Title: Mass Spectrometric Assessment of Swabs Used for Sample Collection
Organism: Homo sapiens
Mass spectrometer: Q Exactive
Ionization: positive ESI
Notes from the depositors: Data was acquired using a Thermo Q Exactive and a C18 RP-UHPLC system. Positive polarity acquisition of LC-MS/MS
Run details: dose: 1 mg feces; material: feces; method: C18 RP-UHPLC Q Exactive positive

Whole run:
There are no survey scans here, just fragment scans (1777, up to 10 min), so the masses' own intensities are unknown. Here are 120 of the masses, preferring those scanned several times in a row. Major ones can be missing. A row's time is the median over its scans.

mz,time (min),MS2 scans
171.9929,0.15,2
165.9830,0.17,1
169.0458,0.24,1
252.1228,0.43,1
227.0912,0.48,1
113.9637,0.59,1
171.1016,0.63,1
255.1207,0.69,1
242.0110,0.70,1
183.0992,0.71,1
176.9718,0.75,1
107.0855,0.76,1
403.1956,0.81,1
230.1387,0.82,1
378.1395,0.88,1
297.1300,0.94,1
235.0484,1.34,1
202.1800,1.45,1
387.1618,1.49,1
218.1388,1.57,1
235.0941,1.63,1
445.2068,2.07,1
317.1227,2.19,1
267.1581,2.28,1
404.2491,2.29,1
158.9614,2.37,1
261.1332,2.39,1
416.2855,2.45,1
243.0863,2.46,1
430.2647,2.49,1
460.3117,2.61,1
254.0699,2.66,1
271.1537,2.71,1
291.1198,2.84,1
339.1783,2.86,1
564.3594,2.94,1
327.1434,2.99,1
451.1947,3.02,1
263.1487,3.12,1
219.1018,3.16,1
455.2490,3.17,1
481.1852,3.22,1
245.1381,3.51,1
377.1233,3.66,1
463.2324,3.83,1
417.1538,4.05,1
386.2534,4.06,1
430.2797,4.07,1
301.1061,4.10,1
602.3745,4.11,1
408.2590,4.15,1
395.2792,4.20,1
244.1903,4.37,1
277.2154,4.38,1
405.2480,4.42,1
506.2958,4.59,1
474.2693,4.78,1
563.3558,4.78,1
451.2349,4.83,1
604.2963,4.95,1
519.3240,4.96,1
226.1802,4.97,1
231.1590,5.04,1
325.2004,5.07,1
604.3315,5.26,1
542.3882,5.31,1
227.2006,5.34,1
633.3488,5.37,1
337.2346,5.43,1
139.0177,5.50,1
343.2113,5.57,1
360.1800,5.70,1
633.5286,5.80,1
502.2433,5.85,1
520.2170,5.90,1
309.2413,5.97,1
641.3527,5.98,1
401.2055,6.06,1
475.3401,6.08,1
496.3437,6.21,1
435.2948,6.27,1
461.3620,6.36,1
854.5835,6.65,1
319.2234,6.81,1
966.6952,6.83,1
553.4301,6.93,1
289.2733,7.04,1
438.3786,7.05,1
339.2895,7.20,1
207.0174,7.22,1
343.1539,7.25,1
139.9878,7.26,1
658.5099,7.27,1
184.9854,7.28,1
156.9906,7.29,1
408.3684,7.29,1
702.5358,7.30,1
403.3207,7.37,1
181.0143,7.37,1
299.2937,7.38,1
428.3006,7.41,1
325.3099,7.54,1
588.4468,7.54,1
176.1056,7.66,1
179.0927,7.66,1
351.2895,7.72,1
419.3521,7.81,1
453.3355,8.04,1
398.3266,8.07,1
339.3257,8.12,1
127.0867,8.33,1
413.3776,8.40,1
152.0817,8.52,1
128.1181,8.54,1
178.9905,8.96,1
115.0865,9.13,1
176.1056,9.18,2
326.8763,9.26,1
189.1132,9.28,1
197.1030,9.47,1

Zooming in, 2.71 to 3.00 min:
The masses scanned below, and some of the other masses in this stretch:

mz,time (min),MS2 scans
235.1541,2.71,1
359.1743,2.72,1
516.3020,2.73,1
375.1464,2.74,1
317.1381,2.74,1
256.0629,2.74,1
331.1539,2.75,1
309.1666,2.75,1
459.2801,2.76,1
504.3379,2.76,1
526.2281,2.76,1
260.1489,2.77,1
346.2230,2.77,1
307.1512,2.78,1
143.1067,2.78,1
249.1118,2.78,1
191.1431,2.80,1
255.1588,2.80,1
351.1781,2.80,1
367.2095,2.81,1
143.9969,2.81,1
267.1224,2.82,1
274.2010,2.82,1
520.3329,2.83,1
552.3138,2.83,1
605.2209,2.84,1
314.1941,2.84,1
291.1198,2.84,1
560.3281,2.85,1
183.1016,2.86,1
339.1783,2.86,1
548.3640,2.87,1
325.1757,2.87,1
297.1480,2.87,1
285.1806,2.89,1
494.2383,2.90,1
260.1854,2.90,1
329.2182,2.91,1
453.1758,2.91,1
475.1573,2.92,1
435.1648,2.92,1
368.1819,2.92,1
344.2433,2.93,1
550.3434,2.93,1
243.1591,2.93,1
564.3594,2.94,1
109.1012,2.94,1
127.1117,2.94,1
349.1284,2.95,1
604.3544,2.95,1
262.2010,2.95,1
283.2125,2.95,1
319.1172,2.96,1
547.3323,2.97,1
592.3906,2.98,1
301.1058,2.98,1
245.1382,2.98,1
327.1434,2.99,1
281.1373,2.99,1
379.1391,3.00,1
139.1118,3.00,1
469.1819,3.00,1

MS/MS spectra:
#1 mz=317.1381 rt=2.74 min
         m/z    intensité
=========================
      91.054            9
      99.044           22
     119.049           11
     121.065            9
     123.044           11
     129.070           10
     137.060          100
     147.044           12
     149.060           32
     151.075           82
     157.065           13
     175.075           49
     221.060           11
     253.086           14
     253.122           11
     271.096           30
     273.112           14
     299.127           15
Composition C18H21O5+; not identified further.
Annotated peaks: 299.127 C18H19O4+ (loss of H2O); 273.112 C16H17O4+ (loss of C2H4O); 271.096 C16H15O4+ (loss of C2H6O); 253.122 C17H17O2+ (loss of CH2O2 + H2O); 253.086 C16H13O3+; 221.060 C15H9O2+; 175.075 C11H11O2+; 157.065 C11H9O+; 151.075 C9H11O2+; 149.060 C9H9O2+; 147.044 C9H7O2+; 137.060 C8H9O2+; 129.070 C10H9+; 123.044 C7H7O2+; 121.065 C8H9O+; 119.049 C8H7O+; 99.044 C5H7O2+; 91.054 C7H7+

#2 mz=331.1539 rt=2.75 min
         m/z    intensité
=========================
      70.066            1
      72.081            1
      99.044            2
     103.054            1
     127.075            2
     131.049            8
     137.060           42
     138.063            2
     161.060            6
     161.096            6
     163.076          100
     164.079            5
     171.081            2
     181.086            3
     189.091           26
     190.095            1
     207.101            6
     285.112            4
C19H23O5+; most likely C19H22O5 as [M+H]+. No structure assigned.
Annotated peaks: 207.101 C12H15O3+; 189.091 C12H13O2+; 163.076 C10H11O2+; 161.096 C11H13O+; 161.060 C10H9O2+; 137.060 C8H9O2+; 131.049 C9H7O+

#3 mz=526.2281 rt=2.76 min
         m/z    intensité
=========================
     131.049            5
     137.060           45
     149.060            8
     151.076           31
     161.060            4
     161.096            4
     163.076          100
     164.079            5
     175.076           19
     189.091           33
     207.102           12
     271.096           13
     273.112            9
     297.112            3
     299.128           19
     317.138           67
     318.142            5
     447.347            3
C25H36NO11+; most likely C25H32O11 as [M+NH4]+. No structure assigned.
Annotated peaks: 317.138 C18H21O5+; 299.128 C18H19O4+; 273.112 C16H17O4+; 271.096 C16H15O4+; 207.102 C12H15O3+; 189.091 C12H13O2+; 175.076 C11H11O2+; 163.076 C10H11O2+; 161.096 C11H13O+; 161.060 C10H9O2+; 151.076 C9H11O2+; 149.060 C9H9O2+; 137.060 C8H9O2+; 131.049 C9H7O+
Candidates for C25H32O11 [M+NH4]+, with the chance of each: 4,7'-Epoxy-3'-methoxy-4',5,9,9'-lignanetetrol 9'-glucoside, COc1cc(C2Oc3c(O)cc(CCCO)cc3C2COC2OC(CO)C(O)C(O)C2O)ccc1O 7%; COc1cc(CCCO)cc2c1OC(c1ccc(O)c(O)c1)C2COC1OC(CO)C(O)C(O)C1O (in silico) 4%; COc1cc(C2Oc3cc(CCCO)c(OC4OC(CO)C(O)C(O)C4O)cc3C2CO)ccc1O 4%; not listed 85%

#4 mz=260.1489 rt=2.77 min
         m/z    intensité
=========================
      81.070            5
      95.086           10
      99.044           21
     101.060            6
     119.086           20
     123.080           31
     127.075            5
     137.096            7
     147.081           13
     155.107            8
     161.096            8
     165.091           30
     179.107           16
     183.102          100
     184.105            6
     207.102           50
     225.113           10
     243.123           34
C12H22NO5+; most likely C12H18O5 as [M+NH4]+. No structure assigned.
Annotated peaks: 243.123 C12H19O5+ (loss of NH3); 225.113 C12H17O4+ (loss of H2O + NH3); 207.102 C12H15O3+ (loss of 2 H2O + NH3); 183.102 C10H15O3+ (loss of C2H7NO2); 179.107 C11H15O2+; 165.091 C10H13O2+; 161.096 C11H13O+; 155.107 C9H15O2+; 147.081 C10H11O+; 137.096 C9H13O+; 127.075 C7H11O2+; 123.080 C8H11O+; 119.086 C9H11+; 101.060 C5H9O2+; 99.044 C5H7O2+; 95.086 C7H11+; 81.070 C6H9+
Candidates for C12H18O5 [M+NH4]+, with the chance of each: O=C(O)CC1CCC2OC3CC2(CCC3O)O1 9%; 8-hydroxy-2,7-dimethyldeca-2,4-dienedioic acid, CC(=CC=CCC(C)C(O)CC(=O)O)C(=O)O 4%; not listed 87%

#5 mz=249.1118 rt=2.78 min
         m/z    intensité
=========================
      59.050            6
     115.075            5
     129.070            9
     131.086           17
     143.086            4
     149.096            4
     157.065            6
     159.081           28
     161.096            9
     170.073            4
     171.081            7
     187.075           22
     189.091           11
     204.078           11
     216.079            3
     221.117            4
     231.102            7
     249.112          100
Composition C14H17O4+; not identified further.
Annotated peaks: 249.112 C14H17O4+ (precursor); 231.102 C14H15O3+ (loss of H2O); 221.117 C13H17O3+ (loss of CO); 216.079 C13H12O3+•; 204.078 C12H12O3+•; 189.091 C12H13O2+ (loss of C2H4O2); 187.075 C12H11O2+ (loss of C2H6O2); 171.081 C12H11O+ (loss of C2H6O3); 170.073 C12H10O+•; 161.096 C11H13O+ (loss of C3H4O3); 159.081 C11H11O+ (loss of C3H6O3); 157.065 C11H9O+ (loss of C3H8O3); 149.096 C10H13O+; 143.086 C11H11+; 131.086 C10H11+; 129.070 C10H9+; 115.075 C6H11O2+; 59.050 C3H7O+

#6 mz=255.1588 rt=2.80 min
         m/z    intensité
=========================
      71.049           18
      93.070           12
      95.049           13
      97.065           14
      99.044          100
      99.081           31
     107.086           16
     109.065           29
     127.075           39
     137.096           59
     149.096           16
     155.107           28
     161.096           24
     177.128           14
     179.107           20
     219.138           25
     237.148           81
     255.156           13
Composition C14H23O4+; not identified further.
Annotated peaks: 237.148 C14H21O3+ (loss of H2O); 219.138 C14H19O2+ (loss of 2 H2O); 179.107 C11H15O2+ (loss of C3H8O2); 177.128 C12H17O+ (loss of C2H6O3); 161.096 C11H13O+; 155.107 C9H15O2+; 149.096 C10H13O+; 137.096 C9H13O+; 127.075 C7H11O2+; 109.065 C7H9O+; 107.086 C8H11+; 99.081 C6H11O+; 99.044 C5H7O2+; 97.065 C6H9O+; 95.049 C6H7O+; 93.070 C7H9+; 71.049 C4H7O+

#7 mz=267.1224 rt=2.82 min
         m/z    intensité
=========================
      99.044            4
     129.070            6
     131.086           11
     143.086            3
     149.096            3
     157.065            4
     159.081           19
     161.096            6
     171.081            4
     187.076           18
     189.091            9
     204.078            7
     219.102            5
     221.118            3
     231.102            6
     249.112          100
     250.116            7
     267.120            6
C14H19O5+; most likely C14H18O5 as [M+H]+. No structure assigned.
Annotated peaks: 267.120 C14H19O5+ (precursor); 249.112 C14H17O4+ (loss of H2O); 231.102 C14H15O3+ (loss of 2 H2O); 219.102 C13H15O3+ (loss of CH4O2); 189.091 C12H13O2+ (loss of C2H6O3); 187.076 C12H11O2+; 171.081 C12H11O+; 161.096 C11H13O+; 159.081 C11H11O+; 157.065 C11H9O+; 131.086 C10H11+; 129.070 C10H9+

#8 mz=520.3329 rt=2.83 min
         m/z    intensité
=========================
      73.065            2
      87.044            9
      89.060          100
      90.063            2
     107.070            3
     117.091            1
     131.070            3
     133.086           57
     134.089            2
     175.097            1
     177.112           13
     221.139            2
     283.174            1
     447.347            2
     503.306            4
undecaethylene glycol, C22H46O12, [M+NH4]+, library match (level 2). SMILES OCCOCCOCCOCCOCCOCCOCCOCCOCCOCCOCCO.
Annotated peaks: 503.306 C22H47O12+ (loss of NH3); 221.139 C10H21O5+ from *CCOCCOCCOCCOCCO; 177.112 C8H17O4+ from *CCOCCOCCOCCO; 175.097 C8H15O4+; 133.086 C6H13O3+ from *CCOCCOCCO; 131.070 C6H11O3+; 89.060 C4H9O2+ from *CCOCCO; 87.044 C4H7O2+; 73.065 C4H9O+

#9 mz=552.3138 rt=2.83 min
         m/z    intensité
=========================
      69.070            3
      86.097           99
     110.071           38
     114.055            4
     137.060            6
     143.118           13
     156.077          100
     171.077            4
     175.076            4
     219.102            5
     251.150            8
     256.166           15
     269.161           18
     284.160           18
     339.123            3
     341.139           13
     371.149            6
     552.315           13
C25H42N7O7+; most likely C25H41N7O7 as [M+H]+. No structure assigned.
Annotated peaks: 552.315 C25H42N7O7+ (precursor); 284.160 C13H22N3O4+; 256.166 C12H22N3O3+; 219.102 C13H15O3+; 156.077 C6H10N3O2+; 143.118 C7H15N2O+; 137.060 C8H9O2+; 114.055 C5H8NO2+; 110.071 C5H8N3+; 86.097 C5H12N+

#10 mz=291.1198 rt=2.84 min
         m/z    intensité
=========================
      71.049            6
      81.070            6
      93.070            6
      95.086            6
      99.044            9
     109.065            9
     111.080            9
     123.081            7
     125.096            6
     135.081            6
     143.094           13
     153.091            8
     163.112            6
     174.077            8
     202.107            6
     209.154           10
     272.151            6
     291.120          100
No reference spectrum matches. No formula scored well. By mass alone: 95.086 C7H11+, 93.070 C7H9+, 81.070 C6H9+, 71.049 C4H7O+.

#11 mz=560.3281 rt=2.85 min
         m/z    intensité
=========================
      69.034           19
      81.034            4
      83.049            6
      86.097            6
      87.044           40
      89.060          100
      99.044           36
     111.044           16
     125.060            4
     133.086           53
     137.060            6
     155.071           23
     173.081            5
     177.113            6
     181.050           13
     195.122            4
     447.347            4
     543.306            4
C24H50NO13+; most likely C24H46O13 as [M+NH4]+. No structure assigned.
Annotated peaks: 195.122 C8H19O5+; 181.050 C9H9O4+; 177.113 C8H17O4+; 173.081 C8H13O4+; 155.071 C8H11O3+; 137.060 C8H9O2+; 133.086 C6H13O3+; 125.060 C7H9O2+; 111.044 C6H7O2+; 99.044 C5H7O2+; 89.060 C4H9O2+; 87.044 C4H7O2+; 83.049 C5H7O+; 81.034 C5H5O+; 69.034 C4H5O+

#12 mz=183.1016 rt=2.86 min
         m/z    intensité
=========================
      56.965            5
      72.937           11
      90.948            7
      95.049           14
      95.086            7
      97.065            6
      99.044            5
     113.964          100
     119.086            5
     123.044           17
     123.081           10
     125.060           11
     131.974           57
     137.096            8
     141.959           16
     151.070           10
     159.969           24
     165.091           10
C10H15O3+; most likely C10H14O3 as [M+H]+. No structure assigned. Much of the strong signal is not assigned to this ion.

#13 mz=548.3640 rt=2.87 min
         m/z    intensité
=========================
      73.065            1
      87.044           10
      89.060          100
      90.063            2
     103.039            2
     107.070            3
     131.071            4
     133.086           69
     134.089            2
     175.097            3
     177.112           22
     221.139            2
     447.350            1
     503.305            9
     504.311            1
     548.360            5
C24H54NO12+; most likely C24H50O12 as [M+NH4]+. No structure assigned. Likely class: Organooxygen compounds.
Annotated peaks: 548.360 C24H54NO12+ (precursor); 503.305 C22H47O12+ (loss of C2H7N); 177.112 C8H17O4+; 133.086 C6H13O3+; 131.071 C6H11O3+; 89.060 C4H9O2+; 87.044 C4H7O2+
Candidates for C24H50O12 [M+NH4]+, with the chance of each: CCOCCOCCOCCOCCOCCOCCOCCOCCOCCOCCOCCO (in silico) 13%; not listed 87%

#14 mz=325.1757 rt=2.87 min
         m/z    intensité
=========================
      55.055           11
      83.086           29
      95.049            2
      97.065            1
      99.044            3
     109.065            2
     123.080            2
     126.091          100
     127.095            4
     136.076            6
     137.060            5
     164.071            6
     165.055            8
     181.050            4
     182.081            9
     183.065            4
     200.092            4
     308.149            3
Best ion formula, uncertain: C16H25N2O5+.
Annotated peaks: 200.092 C9H14NO4+; 183.065 C9H11O4+; 182.081 C9H12NO3+; 181.050 C9H9O4+; 165.055 C9H9O3+; 164.071 C9H10NO2+; 137.060 C8H9O2+; 136.076 C8H10NO+; 126.091 C7H12NO+; 83.086 C6H11+; 55.055 C4H7+

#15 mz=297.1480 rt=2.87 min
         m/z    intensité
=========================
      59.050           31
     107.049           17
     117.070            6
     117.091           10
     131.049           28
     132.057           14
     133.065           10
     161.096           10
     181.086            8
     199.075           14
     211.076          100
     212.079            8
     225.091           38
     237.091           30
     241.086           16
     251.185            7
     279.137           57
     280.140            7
Composition C19H21O3+; not identified further.
Annotated peaks: 279.137 C19H19O2+ (loss of H2O); 241.086 C15H13O3+ (loss of C4H8); 237.091 C16H13O2+ (loss of C3H8O); 225.091 C15H13O2+ (loss of C4H8O); 211.076 C14H11O2+ (loss of C5H10O); 199.075 C13H11O2+ (loss of C6H10O); 181.086 C10H13O3+; 161.096 C11H13O+; 133.065 C9H9O+; 132.057 C9H8O+•; 131.049 C9H7O+; 117.091 C6H13O2+; 117.070 C9H9+; 107.049 C7H7O+; 59.050 C3H7O+

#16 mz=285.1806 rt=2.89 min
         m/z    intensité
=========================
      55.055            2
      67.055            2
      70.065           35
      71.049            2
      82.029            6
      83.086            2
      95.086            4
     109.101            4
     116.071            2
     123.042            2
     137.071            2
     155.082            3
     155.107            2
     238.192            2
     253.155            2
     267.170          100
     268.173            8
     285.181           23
Composition C14H25N2O4+; not identified further.
Annotated peaks: 285.181 C14H25N2O4+ (precursor); 267.170 C14H23N2O3+ (loss of H2O); 82.029 C4H4NO+; 70.065 C4H8N+

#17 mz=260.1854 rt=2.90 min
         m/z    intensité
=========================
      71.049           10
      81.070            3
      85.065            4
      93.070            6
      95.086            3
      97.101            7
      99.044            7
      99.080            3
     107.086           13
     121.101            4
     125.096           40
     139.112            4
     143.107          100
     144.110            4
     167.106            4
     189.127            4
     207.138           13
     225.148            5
C13H26NO4+; most likely C13H22O4 as [M+NH4]+. No structure assigned.
Annotated peaks: 225.148 C13H21O3+ (loss of H2O + NH3); 207.138 C13H19O2+ (loss of 2 H2O + NH3); 167.106 C10H15O2+; 143.107 C8H15O2+; 139.112 C9H15O+; 125.096 C8H13O+; 121.101 C9H13+; 107.086 C8H11+; 99.044 C5H7O2+; 97.101 C7H13+; 93.070 C7H9+; 85.065 C5H9O+; 71.049 C4H7O+

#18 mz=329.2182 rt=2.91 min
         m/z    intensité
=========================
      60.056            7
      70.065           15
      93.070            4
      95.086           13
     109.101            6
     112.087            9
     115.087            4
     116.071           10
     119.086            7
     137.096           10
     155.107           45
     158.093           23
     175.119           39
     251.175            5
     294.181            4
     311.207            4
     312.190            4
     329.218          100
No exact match. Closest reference: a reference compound, CCCC=CC(=O)NC(CCCNC(=N)N)C(=O)O ([M+H]+ 271.1765), shifted by +58.0419 (+C3H6O). Formula C15H28N4O4, [M+H]+. The scaffold is a hypothesis.
Annotated peaks: 329.218 C15H29N4O4+ (precursor); 311.207 C15H27N4O3+ (loss of H2O); 251.175 C14H23N2O2+ (loss of CH6N2O2); 175.119 C6H15N4O2+; 158.093 C6H12N3O2+; 155.107 C9H15O2+; 137.096 C9H13O+; 116.071 C5H10NO2+; 115.087 C5H11N2O+; 112.087 C5H10N3+; 70.065 C4H8N+

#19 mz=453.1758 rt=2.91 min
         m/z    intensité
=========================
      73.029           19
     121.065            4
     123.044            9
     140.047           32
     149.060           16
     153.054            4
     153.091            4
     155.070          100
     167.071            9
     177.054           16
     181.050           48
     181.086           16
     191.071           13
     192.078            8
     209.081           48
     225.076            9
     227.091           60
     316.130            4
Composition C22H29O10+; not identified further. Likely class: Organooxygen compounds.
Annotated peaks: 227.091 C11H15O5+; 225.076 C11H13O5+; 209.081 C11H13O4+; 191.071 C11H11O3+; 181.086 C10H13O3+; 181.050 C9H9O4+; 177.054 C10H9O3+; 167.071 C9H11O3+; 155.070 C8H11O3+; 153.091 C9H13O2+; 153.054 C8H9O3+; 149.060 C9H9O2+; 140.047 C7H8O3+•; 123.044 C7H7O2+; 73.029 C3H5O2+

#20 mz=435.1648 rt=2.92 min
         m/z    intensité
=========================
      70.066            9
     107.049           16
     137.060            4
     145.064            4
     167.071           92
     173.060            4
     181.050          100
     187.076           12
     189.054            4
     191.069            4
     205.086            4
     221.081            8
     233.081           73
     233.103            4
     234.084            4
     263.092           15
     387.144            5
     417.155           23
C22H27O9+; most likely C22H26O9 as [M+H]+. No structure assigned.
Annotated peaks: 417.155 C22H25O8+ (loss of H2O); 387.144 C21H23O7+ (loss of CH4O2); 263.092 C14H15O5+; 233.103 C10H17O6+; 233.081 C13H13O4+; 221.081 C12H13O4+; 205.086 C12H13O3+; 189.054 C11H9O3+; 187.076 C12H11O2+; 181.050 C9H9O4+; 167.071 C9H11O3+; 107.049 C7H7O+
Candidates for C22H26O9 [M+H]+, with the chance of each: Ciwujiatone, COc1cc(C(=O)C2COC(c3cc(OC)c(O)c(OC)c3)C2CO)cc(OC)c1O 45%; COc1cc(C2OCC3C2COC3(O)c2cc(OC)c(O)c(OC)c2)cc(OC)c1O (in silico) 3%; not listed 52%

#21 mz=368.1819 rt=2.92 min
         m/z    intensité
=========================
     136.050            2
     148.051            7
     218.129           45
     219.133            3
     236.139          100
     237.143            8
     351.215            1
C17H26N3O6+; most likely C17H25N3O6 as [M+H]+. No structure assigned. Likely class: Pyrimidine nucleosides.
Annotated peaks: 236.139 C12H18N3O2+; 218.129 C12H16N3O+; 148.051 C7H6N3O+
Candidates for C17H25N3O6 [M+H]+, with the chance of each: CCCCCC(O)c1cnc2ccn(C3OC(CO)C(O)C3O)c(=O)n12 (in silico) 15%; not listed 85%

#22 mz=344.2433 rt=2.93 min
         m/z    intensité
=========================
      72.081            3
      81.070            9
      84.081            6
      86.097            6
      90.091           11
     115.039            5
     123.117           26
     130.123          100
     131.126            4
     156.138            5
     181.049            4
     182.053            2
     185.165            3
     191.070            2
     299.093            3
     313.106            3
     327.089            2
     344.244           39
C18H34NO5+; most likely C18H33NO5 as [M+H]+. No structure assigned.
Annotated peaks: 344.244 C18H34NO5+ (precursor); 181.049 C9H9O4+; 156.138 C9H18NO+; 130.123 C7H16NO+; 123.117 C9H15+; 115.039 C5H7O3+; 90.091 C4H12NO+; 86.097 C5H12N+; 84.081 C5H10N+; 81.070 C6H9+

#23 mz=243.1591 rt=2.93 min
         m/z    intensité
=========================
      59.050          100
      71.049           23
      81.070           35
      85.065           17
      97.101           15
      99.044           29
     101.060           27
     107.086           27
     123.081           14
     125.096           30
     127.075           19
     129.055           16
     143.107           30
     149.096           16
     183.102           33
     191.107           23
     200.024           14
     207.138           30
Elutes with scan 17, and the two masses fit one molecule, C13H22O4, as [M+NH4]+ there and [M+H]+ here. The ion is then C13H23O4+.
Annotated peaks: 207.138 C13H19O2+ (loss of 2 H2O); 191.107 C12H15O2+; 183.102 C10H15O3+ (loss of C3H8O); 149.096 C10H13O+; 143.107 C8H15O2+; 129.055 C6H9O3+; 127.075 C7H11O2+; 125.096 C8H13O+; 123.081 C8H11O+; 107.086 C8H11+; 101.060 C5H9O2+; 99.044 C5H7O2+; 97.101 C7H13+; 85.065 C5H9O+; 81.070 C6H9+; 71.049 C4H7O+; 59.050 C3H7O+

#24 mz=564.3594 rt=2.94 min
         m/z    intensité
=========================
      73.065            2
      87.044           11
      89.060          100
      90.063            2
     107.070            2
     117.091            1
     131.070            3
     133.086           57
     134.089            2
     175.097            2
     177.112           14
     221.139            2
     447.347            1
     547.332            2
dodecaethylene glycol, C24H50O13, [M+NH4]+, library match (level 2). SMILES C(COCCOCCOCCO)OCCOCCOCCOCCOCCOCCOCCOCCO Isomers are not excluded.
Annotated peaks: 547.332 C24H51O13+ (loss of NH3); 221.139 C10H21O5+ from *CCOCCOCCOCCOCCO; 177.112 C8H17O4+ from *CCOCCOCCOCCO; 175.097 C8H15O4+; 133.086 C6H13O3+ from *CCOCCOCCO; 131.070 C6H11O3+; 117.091 C6H13O2+; 89.060 C4H9O2+ from *CCOCCO; 87.044 C4H7O2+; 73.065 C4H9O+

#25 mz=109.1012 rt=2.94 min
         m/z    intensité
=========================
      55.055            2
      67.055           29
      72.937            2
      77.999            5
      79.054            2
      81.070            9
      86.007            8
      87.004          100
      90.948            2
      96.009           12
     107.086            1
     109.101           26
Composition C8H13+; not identified further. This scan alone may not settle the call. Much of the strong signal is not assigned to this ion.

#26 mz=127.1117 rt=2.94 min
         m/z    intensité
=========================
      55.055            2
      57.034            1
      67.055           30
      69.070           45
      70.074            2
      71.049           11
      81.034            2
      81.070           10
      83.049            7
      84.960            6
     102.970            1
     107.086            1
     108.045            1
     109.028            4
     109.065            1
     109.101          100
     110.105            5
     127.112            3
Composition C8H15O+; not identified further.
Annotated peaks: 127.112 C8H15O+ (precursor); 109.101 C8H13+ (loss of H2O); 83.049 C5H7O+ (loss of C3H8); 81.070 C6H9+ (loss of C2H6O); 71.049 C4H7O+ (loss of C4H8); 69.070 C5H9+ (loss of C3H6O); 67.055 C5H7+ (loss of C3H8O)

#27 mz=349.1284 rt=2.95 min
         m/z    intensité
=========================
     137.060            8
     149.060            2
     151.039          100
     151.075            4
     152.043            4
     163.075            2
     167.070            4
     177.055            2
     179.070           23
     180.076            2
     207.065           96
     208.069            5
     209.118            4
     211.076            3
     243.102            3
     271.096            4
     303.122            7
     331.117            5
Composition C18H21O7+; not identified further.
Annotated peaks: 331.117 C18H19O6+ (loss of H2O); 303.122 C17H19O5+ (loss of CH2O2); 207.065 C11H11O4+; 179.070 C10H11O3+; 151.075 C9H11O2+; 151.039 C8H7O3+; 137.060 C8H9O2+

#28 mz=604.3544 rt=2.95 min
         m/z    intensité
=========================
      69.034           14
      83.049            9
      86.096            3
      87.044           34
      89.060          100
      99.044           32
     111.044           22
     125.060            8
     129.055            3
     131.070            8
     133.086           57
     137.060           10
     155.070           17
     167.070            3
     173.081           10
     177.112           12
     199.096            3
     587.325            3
C26H54NO14+; most likely C26H50O14 as [M+NH4]+. No structure assigned.
Annotated peaks: 177.112 C8H17O4+; 173.081 C8H13O4+; 155.070 C8H11O3+; 137.060 C8H9O2+; 133.086 C6H13O3+; 131.070 C6H11O3+; 125.060 C7H9O2+; 111.044 C6H7O2+; 99.044 C5H7O2+; 89.060 C4H9O2+; 87.044 C4H7O2+; 83.049 C5H7O+; 69.034 C4H5O+

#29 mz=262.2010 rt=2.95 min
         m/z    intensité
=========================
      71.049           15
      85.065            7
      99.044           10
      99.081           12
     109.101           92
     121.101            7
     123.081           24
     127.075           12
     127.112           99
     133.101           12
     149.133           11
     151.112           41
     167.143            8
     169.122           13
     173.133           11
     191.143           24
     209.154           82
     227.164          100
C13H28NO4+; most likely C13H24O4 as [M+NH4]+. No structure assigned.
Annotated peaks: 227.164 C13H23O3+ (loss of H2O + NH3); 209.154 C13H21O2+ (loss of 2 H2O + NH3); 191.143 C13H19O+; 173.133 C13H17+; 169.122 C10H17O2+; 167.143 C11H19O+; 151.112 C10H15O+; 149.133 C11H17+; 133.101 C10H13+; 127.112 C8H15O+; 127.075 C7H11O2+; 123.081 C8H11O+; 121.101 C9H13+; 109.101 C8H13+; 99.081 C6H11O+; 99.044 C5H7O2+; 85.065 C5H9O+; 71.049 C4H7O+
Candidates for C13H24O4 [M+NH4]+, with the chance of each: CC(=O)CCC(O)C1(C)CCC(C(C)(C)O)O1 11%; not listed 89%

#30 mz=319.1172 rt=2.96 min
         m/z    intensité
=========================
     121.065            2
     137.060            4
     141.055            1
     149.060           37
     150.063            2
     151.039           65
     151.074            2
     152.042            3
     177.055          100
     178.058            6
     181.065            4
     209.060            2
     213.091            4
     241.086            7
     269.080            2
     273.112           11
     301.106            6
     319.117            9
C17H19O6+; most likely C17H18O6 as [M+H]+. No structure assigned.
Annotated peaks: 319.117 C17H19O6+ (precursor); 301.106 C17H17O5+ (loss of H2O); 273.112 C16H17O4+ (loss of CH2O2); 241.086 C15H13O3+ (loss of C2H6O3); 213.091 C14H13O2+; 177.055 C10H9O3+; 151.039 C8H7O3+; 149.060 C9H9O2+
Candidates for C17H18O6 [M+H]+, with the chance of each: COc1cc(C(=O)C(CO)c2ccc(O)c(OC)c2)ccc1O 41%; Erone, COc1cc(C(=O)C(CO)Oc2ccccc2OC)ccc1O 18%; COc1ccc(C(=O)C(O)Cc2ccc(O)c(OC)c2)c(O)c1 7%; COc1ccc(O)c(C(=O)C(CO)c2ccc(OC)c(O)c2)c1 4%; not listed 30%

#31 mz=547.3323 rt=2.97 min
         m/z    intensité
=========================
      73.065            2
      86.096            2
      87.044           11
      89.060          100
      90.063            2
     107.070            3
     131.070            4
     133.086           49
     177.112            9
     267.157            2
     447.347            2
Elutes with scan 24, and together they fit one molecule, C24H50O13, as [M+NH4]+ there and [M+H]+ here. [M+H]+ of C24H50O13; probably dodecaethylene glycol, OCCOCCOCCOCCOCCOCCOCCOCCOCCOCCOCCOCCO or a near isomer.
Annotated peaks: 177.112 C8H17O4+; 133.086 C6H13O3+; 89.060 C4H9O2+; 87.044 C4H7O2+
Candidates for C24H50O13 [M+H]+, with the chance of each: dodecaethylene glycol, OCCOCCOCCOCCOCCOCCOCCOCCOCCOCCOCCOCCO 42%; not listed 58%

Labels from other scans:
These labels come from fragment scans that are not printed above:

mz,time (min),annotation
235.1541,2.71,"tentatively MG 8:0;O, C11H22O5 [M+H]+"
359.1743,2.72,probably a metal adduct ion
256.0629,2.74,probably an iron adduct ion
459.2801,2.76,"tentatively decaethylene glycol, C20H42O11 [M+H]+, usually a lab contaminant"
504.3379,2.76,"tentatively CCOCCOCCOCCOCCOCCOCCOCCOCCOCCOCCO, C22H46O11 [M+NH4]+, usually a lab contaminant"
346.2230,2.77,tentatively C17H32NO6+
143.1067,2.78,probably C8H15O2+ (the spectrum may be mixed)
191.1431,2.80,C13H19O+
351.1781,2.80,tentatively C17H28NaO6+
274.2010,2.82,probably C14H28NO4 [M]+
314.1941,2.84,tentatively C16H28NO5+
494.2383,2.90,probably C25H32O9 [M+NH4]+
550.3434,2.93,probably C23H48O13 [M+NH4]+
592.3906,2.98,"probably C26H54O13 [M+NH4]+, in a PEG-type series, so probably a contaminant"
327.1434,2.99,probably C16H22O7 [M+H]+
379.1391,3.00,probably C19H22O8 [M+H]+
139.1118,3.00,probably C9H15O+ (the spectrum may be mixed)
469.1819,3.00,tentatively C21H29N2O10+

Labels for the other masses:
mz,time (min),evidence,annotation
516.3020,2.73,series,"likely an ethoxylated polymer, in a series with steps of C2H4O"
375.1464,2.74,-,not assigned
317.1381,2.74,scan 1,C18H21O5+
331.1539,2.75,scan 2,probably C19H22O5 [M+H]+
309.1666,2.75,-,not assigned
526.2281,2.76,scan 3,probably C25H32O11 [M+NH4]+
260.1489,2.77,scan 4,probably C12H18O5 [M+NH4]+
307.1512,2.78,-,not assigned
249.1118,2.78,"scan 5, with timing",probably [M+H-H2O]+ of the molecule that gives 267.1224 (C14H18O5)
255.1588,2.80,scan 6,C14H23O4+
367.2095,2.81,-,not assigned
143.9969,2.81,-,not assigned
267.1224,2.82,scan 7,probably C14H18O5 [M+H]+
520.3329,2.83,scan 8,"putatively undecaethylene glycol, C22H46O12 [M+NH4]+, usually a lab contaminant"
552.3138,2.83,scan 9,probably C25H41N7O7 [M+H]+
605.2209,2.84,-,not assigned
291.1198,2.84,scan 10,not assigned
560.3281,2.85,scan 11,"probably C24H46O13 [M+NH4]+, in a PEG-type series, so probably a contaminant"
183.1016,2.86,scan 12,probably C10H14O3 [M+H]+ (the spectrum may be mixed)
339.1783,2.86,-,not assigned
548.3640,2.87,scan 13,"probably C24H50O12 [M+NH4]+, in a PEG-type series, so probably a contaminant"
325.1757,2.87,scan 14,tentatively C16H25N2O5+
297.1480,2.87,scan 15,C19H21O3+
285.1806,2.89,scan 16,C14H25N2O4+
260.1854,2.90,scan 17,probably C13H22O4 [M+NH4]+
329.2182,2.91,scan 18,probably C15H28N4O4 [M+H]+
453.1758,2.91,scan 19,C22H29O10+
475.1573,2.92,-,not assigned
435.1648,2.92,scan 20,probably C22H26O9 [M+H]+
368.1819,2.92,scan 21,probably C17H25N3O6 [M+H]+
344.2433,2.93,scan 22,probably C18H33NO5 [M+H]+
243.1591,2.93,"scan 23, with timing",probably [M+H]+ of the molecule that gives 260.1854 (C13H22O4)
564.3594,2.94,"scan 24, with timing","probably [M+NH4]+ of the molecule that gives 547.3323 (likely dodecaethylene glycol or an isomer), usually a lab contaminant"
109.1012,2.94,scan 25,probably C8H13+ (the spectrum may be mixed)
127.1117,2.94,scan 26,C8H15O+
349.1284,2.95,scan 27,C18H21O7+
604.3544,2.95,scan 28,"probably C26H50O14 [M+NH4]+, in a PEG-type series, so probably a contaminant"
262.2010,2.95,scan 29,probably C13H24O4 [M+NH4]+
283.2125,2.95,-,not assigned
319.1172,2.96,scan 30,probably C17H18O6 [M+H]+
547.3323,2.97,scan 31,"likely dodecaethylene glycol or an isomer, C24H50O13 [M+H]+, usually a lab contaminant"
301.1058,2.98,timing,probably [M+H-H2O]+ of the molecule that gives 319.1172 (C17H18O6)
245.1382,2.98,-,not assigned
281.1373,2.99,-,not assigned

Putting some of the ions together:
- At 2.82 min, 2 masses probably come from one molecule, C14H18O5: 267.1224 [M+H]+ and 249.1118 [M+H-H2O]+.
- At 2.90 min, 2 masses probably come from one molecule, C13H22O4: 260.1854 [M+NH4]+ and 243.1591 [M+H]+.
- At 2.96 min, 2 masses probably come from one molecule, C17H18O6: 319.1172 [M+H]+ and 301.1058 [M+H-H2O]+.
- At 2.97 min, 2 masses probably come from one molecule, likely dodecaethylene glycol or an isomer (C24H50O13), usually a lab contaminant: 547.3323 [M+H]+ and 564.3594 [M+NH4]+.